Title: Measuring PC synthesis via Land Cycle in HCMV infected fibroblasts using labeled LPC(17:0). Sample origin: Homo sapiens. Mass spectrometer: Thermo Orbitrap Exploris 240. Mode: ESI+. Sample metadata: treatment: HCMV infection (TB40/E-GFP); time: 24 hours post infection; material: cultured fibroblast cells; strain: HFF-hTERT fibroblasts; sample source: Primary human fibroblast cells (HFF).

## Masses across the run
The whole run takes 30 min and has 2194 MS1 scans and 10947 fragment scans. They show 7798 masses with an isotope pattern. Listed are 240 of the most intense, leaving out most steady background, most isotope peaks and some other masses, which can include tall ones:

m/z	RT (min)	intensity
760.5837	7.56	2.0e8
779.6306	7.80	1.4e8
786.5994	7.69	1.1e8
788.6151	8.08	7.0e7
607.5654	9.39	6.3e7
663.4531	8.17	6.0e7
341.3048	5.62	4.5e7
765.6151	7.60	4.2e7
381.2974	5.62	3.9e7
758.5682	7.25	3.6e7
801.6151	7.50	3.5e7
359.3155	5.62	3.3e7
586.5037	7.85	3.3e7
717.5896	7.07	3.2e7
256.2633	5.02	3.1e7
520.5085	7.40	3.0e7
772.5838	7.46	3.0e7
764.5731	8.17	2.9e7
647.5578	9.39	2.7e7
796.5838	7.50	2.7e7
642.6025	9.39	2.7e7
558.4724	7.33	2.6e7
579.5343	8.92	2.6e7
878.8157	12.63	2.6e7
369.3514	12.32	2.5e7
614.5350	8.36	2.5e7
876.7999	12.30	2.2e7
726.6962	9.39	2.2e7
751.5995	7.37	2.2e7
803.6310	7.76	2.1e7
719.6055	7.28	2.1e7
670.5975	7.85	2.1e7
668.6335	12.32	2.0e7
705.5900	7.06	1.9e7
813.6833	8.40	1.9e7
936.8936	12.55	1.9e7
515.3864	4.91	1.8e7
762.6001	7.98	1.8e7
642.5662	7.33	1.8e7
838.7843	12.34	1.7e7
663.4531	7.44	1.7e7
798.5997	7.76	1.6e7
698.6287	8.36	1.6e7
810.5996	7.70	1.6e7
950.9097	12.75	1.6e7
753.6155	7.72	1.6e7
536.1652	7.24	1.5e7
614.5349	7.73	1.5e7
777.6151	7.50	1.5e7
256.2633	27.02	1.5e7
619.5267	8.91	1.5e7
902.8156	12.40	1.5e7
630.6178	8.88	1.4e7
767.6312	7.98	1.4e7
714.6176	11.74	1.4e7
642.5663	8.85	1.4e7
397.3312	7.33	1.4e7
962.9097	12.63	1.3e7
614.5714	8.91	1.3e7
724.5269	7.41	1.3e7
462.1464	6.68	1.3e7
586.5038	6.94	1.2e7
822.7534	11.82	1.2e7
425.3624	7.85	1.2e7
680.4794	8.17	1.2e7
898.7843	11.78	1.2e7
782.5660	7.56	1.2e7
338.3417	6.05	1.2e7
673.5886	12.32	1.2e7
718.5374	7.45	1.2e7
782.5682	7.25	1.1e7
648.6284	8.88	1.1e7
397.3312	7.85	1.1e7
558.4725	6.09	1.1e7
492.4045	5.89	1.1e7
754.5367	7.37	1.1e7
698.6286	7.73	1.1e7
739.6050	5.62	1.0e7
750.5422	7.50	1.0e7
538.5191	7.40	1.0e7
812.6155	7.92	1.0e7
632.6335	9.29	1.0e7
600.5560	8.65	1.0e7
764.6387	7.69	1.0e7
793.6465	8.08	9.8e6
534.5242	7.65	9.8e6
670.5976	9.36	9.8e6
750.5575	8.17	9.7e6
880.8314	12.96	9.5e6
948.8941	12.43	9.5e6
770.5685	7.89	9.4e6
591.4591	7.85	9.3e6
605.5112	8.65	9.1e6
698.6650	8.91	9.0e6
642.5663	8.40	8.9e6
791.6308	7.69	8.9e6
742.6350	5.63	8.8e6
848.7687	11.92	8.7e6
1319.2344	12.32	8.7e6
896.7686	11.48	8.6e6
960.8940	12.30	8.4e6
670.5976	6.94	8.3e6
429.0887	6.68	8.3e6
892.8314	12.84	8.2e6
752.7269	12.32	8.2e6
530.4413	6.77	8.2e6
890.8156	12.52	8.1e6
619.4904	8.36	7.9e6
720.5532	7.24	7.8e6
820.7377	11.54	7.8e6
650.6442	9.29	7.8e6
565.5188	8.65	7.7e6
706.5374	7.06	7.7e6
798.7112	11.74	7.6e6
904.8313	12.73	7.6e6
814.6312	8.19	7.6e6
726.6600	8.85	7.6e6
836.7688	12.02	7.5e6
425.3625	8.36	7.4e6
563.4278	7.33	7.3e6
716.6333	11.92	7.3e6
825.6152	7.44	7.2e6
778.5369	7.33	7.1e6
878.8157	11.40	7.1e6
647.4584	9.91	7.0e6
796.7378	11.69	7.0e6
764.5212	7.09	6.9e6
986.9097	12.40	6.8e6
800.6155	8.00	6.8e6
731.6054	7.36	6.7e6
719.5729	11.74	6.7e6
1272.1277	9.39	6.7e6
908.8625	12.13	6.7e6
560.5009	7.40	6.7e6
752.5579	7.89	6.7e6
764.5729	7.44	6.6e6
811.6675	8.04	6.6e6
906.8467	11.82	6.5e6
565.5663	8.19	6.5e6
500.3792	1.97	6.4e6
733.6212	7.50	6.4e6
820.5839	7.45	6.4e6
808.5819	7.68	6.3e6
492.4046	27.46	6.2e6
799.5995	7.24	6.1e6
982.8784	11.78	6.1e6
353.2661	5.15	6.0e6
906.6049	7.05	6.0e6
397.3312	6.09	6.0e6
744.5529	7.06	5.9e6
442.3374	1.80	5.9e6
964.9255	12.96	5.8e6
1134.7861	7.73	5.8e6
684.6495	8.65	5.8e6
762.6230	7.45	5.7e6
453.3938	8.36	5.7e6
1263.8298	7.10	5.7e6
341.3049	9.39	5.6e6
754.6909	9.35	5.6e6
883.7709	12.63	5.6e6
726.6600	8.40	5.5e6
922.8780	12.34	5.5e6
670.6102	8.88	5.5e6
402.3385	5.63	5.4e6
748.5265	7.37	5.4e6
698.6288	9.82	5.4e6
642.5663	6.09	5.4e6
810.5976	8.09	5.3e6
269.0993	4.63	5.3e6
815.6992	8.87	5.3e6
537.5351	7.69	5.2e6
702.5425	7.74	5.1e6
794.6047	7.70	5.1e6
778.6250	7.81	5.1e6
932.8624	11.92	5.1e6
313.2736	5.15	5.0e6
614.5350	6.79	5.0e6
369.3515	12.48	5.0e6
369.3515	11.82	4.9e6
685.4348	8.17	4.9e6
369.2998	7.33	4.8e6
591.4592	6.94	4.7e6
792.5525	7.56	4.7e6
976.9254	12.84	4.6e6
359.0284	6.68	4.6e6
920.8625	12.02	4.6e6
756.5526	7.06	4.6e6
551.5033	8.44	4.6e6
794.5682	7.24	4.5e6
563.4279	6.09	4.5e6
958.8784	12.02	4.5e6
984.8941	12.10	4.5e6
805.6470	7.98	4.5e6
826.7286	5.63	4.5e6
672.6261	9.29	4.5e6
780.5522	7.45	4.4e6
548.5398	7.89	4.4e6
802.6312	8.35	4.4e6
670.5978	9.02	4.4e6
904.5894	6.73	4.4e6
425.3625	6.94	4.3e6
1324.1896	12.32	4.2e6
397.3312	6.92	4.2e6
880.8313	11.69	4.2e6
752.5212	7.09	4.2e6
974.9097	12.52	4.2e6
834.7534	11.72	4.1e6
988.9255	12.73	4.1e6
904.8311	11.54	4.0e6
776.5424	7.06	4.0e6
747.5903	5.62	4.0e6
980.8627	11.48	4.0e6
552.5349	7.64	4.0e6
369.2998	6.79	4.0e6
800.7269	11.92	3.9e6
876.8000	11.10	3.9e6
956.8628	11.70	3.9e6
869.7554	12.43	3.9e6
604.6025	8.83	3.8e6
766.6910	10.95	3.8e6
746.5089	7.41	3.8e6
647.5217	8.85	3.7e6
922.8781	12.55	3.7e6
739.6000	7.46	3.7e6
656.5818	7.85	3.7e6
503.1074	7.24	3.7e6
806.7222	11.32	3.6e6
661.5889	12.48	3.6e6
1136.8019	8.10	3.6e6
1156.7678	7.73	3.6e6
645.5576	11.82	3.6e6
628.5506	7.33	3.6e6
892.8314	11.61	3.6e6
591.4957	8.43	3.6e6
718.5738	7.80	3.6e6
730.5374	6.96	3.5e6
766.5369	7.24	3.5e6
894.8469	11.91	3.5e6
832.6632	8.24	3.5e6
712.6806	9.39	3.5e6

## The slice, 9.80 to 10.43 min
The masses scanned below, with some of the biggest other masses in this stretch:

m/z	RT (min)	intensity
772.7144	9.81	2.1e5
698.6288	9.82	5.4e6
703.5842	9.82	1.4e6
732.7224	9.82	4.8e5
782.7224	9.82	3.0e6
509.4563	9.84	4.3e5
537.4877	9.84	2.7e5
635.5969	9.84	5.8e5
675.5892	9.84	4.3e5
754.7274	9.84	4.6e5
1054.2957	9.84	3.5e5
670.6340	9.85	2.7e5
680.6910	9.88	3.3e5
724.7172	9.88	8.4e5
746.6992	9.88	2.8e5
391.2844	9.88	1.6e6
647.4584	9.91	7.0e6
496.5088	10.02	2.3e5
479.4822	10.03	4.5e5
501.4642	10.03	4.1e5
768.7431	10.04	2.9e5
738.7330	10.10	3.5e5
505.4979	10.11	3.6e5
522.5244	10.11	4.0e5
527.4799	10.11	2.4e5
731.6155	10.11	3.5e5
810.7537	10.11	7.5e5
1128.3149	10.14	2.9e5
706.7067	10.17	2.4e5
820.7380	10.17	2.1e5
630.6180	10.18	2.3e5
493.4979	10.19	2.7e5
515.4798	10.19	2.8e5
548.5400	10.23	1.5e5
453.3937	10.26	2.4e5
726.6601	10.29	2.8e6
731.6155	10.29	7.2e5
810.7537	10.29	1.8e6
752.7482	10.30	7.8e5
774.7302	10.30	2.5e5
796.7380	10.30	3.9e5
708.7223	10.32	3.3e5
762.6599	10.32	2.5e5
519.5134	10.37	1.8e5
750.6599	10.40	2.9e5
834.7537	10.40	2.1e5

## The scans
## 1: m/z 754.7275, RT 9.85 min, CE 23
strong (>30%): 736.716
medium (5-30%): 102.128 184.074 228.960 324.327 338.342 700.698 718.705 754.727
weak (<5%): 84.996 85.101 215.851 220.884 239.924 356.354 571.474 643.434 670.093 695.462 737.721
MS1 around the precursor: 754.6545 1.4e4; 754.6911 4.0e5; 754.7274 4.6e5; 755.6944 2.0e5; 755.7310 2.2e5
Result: Probably Cer 47:0;O4, C47H95NO5, as [M+H]+. (p = 0.77).
Annotated peaks: 102.128 = C6H16N+; 338.342 = C22H44NO+; 700.698 = C47H90NO2+; 718.705 = C47H92NO3+; 736.716 = C47H94NO4+; 754.727 = C47H96NO5+ precursor

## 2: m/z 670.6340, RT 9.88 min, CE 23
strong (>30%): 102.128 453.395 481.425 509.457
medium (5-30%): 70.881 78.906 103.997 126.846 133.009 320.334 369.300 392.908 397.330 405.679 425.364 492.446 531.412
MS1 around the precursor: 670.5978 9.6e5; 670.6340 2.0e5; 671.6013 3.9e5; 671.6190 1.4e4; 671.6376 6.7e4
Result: Tentative formulas, best first: C41H84NO5+ 0.09. The spectrum may be mixed.

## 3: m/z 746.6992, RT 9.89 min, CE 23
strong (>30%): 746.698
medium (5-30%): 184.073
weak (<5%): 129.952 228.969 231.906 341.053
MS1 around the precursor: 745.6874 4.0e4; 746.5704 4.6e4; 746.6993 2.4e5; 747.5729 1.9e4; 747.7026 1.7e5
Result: Tentative formulas, best first: C46H93NNaO4+ 0.14.

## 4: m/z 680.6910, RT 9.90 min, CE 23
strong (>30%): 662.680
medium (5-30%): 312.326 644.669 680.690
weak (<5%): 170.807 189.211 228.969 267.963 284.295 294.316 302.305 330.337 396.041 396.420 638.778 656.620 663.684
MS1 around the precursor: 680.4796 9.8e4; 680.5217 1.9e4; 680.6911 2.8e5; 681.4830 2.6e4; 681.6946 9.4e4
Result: Probably Cer 44:0;O2, C44H89NO3, as [M+H]+. (p = 0.72).
Annotated peaks: 312.326 = C20H42NO+; 644.669 = C44H86NO+; 662.680 = C44H88NO2+; 680.690 = C44H90NO3+ precursor

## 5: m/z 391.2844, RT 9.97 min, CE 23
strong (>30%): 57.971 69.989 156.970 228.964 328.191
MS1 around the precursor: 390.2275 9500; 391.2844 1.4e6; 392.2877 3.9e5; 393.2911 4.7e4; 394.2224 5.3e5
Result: Ion formula probably C24H39O4+. Another ion of the same compound would help confirm this. Some main peaks are unassigned, so the spectrum may be mixed.

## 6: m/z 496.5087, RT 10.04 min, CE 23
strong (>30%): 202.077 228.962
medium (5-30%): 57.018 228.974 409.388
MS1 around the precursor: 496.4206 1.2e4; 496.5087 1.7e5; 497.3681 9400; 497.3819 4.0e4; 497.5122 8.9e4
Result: Composition C32H66NO2+; not identified further. Another ion of the same compound would help confirm this.

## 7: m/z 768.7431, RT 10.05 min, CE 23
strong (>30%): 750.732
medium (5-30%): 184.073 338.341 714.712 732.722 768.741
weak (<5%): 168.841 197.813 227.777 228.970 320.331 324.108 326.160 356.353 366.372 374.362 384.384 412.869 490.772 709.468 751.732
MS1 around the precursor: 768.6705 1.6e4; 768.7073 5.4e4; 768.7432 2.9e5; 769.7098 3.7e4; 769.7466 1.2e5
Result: Probably Cer 48:0;O4, C48H97NO5, as [M+H]+. (p = 0.79).
Annotated peaks: 338.341 = C22H44NO+; 714.712 = C48H92NO2+; 732.722 = C48H94NO3+; 750.732 = C48H96NO4+; 768.741 = C48H98NO5+ precursor

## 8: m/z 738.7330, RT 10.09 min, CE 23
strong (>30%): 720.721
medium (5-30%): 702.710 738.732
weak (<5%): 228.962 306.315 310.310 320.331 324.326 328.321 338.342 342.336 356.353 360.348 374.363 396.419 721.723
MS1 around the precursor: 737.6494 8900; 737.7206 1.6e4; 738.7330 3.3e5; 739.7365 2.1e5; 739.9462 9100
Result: Tentatively the lipid Cer 47:0;O3 (C47H95NO4, [M+H]+). (p = 0.58).
Annotated peaks: 324.326 = C21H42NO+; 338.342 = C22H44NO+; 342.336 = C21H44NO2+; 356.353 = C22H46NO2+; 702.710 = C47H92NO2+; 720.721 = C47H94NO3+; 738.732 = C47H96NO4+ precursor

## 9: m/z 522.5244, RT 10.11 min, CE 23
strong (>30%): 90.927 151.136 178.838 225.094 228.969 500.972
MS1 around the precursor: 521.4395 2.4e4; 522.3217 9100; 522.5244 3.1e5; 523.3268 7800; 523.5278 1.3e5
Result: Likely inorganic or metal-containing ion. (p = 0.65)

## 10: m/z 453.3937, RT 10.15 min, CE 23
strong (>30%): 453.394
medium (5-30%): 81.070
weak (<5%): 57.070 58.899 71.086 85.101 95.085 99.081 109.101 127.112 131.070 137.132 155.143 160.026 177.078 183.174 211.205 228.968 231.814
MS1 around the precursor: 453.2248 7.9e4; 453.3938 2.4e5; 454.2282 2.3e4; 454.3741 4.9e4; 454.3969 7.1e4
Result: Ion formula probably C28H53O4+.
Annotated peaks: 57.070 = C4H9+; 71.086 = C5H11+; 81.070 = C6H9+; 85.101 = C6H13+; 95.085 = C7H11+; 99.081 = C6H11O+; 109.101 = C8H13+; 127.112 = C8H15O+; 131.070 = C6H11O3+; 137.132 = C10H17+; 155.143 = C10H19O+; 183.174 = C12H23O+; 453.394 = C28H53O4+ precursor

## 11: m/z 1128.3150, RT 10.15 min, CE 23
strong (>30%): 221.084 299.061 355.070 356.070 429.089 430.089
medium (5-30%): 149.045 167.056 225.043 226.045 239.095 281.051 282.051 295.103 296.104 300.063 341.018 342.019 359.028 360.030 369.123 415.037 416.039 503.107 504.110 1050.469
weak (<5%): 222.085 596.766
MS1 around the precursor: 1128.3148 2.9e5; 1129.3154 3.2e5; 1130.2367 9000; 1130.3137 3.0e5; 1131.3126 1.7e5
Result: No annotation.

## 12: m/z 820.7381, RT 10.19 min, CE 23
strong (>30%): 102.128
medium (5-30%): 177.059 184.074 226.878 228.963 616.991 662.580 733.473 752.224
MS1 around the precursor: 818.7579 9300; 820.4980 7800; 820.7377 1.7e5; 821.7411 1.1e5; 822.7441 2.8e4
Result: Ion formula probably C51H98NO6+. (p = 0.71)

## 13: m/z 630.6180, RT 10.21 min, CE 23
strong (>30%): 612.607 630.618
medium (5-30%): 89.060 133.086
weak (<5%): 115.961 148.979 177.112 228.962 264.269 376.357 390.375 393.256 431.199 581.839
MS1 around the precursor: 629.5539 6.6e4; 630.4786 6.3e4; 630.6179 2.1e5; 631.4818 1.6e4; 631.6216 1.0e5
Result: Neutral losses: H2O to 612.607.

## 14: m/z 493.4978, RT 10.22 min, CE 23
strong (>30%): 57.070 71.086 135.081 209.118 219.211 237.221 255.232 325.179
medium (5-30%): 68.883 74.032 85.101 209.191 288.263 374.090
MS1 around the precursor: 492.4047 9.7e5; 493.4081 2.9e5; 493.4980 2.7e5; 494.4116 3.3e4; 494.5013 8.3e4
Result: Unknown. The spectrum may be mixed.

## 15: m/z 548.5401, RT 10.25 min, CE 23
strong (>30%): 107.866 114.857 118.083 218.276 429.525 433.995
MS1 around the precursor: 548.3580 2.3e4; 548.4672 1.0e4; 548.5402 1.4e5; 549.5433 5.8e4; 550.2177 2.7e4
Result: Ion formula probably C36H70NO2+. Another ion of the same compound would help confirm this. Some main peaks are unassigned, so the spectrum may be mixed.

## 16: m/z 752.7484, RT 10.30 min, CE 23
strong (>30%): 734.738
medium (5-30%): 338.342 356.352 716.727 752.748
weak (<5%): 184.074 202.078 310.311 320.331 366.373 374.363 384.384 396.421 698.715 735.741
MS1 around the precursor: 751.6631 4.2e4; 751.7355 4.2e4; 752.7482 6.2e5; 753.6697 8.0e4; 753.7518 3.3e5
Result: Tentatively the lipid Cer 48:0;O3 (C48H97NO4, [M+H]+). (p = 0.61).
Annotated peaks: 338.342 = C22H44NO+; 356.352 = C22H46NO2+; 374.363 = C22H48NO3+; 716.727 = C48H94NO2+; 734.738 = C48H96NO3+; 752.748 = C48H98NO4+ precursor

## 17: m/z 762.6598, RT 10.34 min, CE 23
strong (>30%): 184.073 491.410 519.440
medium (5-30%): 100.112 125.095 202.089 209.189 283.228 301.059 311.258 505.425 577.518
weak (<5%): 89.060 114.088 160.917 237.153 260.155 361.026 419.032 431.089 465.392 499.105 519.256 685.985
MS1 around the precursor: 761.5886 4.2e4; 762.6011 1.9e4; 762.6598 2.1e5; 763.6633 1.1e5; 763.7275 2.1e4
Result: triacylglycerol; TG 44:3; C47H84O6; [M+NH4]+.
Annotated peaks: 100.112 = C6H14N+; 209.189 = C14H25O+; 311.258 = C19H35O3+; 465.392 = C29H53O4+; 491.410 = C31H55O4+; 505.425 = C32H57O4+; 519.440 = C33H59O4+; 577.518 = C37H69O4+

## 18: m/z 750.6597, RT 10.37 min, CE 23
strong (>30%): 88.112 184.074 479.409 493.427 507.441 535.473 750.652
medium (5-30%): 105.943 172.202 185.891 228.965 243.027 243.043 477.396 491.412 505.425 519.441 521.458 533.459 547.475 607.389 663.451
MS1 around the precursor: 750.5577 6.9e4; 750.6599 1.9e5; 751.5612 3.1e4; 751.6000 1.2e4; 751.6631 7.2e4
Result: The ion is best explained as C46H88NO6+.
Annotated peaks: 88.112 = C5H14N+; 479.409 = C30H55O4+; 493.427 = C31H57O4+; 505.425 = C32H57O4+; 507.441 = C32H59O4+; 519.441 = C33H59O4+; 535.473 = C34H63O4+; 750.652 = C46H88NO6+ precursor

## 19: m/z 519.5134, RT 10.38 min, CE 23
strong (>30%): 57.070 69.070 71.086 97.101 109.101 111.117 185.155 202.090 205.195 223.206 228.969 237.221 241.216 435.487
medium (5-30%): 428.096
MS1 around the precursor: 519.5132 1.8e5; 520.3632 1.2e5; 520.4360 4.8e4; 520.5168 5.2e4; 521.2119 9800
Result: Precursor ion composition C35H67O2+; no structure assigned.
Annotated peaks: 57.070 = C4H9+; 69.070 = C5H9+; 71.086 = C5H11+; 97.101 = C7H13+; 109.101 = C8H13+; 111.117 = C8H15+; 205.195 = C15H25+; 223.206 = C15H27O+; 237.221 = C16H29O+; 241.216 = C15H29O2+

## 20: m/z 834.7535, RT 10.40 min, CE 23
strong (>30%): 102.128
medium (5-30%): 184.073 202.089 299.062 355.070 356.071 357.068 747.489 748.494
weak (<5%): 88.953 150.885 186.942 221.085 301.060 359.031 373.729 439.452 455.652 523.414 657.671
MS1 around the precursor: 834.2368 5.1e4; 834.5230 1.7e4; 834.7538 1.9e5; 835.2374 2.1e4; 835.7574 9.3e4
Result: Ion formula probably C52H100NO6+. (p = 0.79).
Annotated peaks: 102.128 = C6H16N+; 439.452 = C29H59O2+

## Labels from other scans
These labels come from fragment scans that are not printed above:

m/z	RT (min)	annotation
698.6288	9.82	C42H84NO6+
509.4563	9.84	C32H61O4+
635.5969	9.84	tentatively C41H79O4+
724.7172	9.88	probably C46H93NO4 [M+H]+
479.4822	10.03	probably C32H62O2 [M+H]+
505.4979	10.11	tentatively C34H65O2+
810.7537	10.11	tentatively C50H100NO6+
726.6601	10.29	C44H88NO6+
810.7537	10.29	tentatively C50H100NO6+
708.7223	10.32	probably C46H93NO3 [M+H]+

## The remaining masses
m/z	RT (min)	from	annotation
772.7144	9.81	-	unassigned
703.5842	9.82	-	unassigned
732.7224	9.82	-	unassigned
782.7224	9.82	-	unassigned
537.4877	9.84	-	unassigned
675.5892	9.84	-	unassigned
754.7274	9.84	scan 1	likely Cer 47:0;O4, C47H95NO5 [M+H]+
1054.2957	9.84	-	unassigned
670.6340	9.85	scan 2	unassigned
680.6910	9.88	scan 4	likely Cer 44:0;O2, C44H89NO3 [M+H]+
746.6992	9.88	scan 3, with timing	probably [M+Na]+ of the molecule that gives 724.7172 (C46H93NO4)
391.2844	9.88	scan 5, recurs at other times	tentatively C24H39O4+ (the spectrum may be mixed) (perhaps background, or a peak's tail)
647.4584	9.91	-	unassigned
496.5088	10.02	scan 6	probably C32H66NO2+
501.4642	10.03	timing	probably [M+Na]+ of the molecule that gives 479.4822 (C32H62O2)
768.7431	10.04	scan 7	likely Cer 48:0;O4, C48H97NO5 [M+H]+
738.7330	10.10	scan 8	tentatively Cer 47:0;O3, C47H95NO4 [M+H]+
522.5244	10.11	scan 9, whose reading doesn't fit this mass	unassigned
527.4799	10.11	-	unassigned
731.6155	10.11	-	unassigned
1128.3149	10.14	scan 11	unassigned
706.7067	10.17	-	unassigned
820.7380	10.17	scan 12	tentatively C51H98NO6+
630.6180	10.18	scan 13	unassigned
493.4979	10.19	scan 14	unassigned
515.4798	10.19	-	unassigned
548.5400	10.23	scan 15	tentatively C36H70NO2+ (the spectrum may be mixed)
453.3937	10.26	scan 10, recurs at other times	tentatively C28H53O4+ (perhaps background, or a peak's tail)
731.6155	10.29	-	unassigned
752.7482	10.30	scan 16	tentatively Cer 48:0;O3, C48H97NO4 [M+H]+
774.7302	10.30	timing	probably [M+Na]+ of the molecule that gives 752.7482 (tentatively Cer 48:0;O3)
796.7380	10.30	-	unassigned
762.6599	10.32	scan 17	TG 44:3, C47H84O6 [M+NH4]+
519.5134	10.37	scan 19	C35H67O2+
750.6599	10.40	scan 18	C46H88NO6+
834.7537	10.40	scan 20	tentatively C52H100NO6+

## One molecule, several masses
- At 9.88 min, 2 masses probably come from one molecule, C46H93NO4: 724.7172 [M+H]+ and 746.6992 [M+Na]+.
- At 10.03 min, 2 masses probably come from one molecule, C32H62O2: 479.4822 [M+H]+ and 501.4642 [M+Na]+.
- At 10.30 min, 2 masses probably come from one molecule, tentatively Cer 48:0;O3 (C48H97NO4): 752.7482 [M+H]+ and 774.7302 [M+Na]+.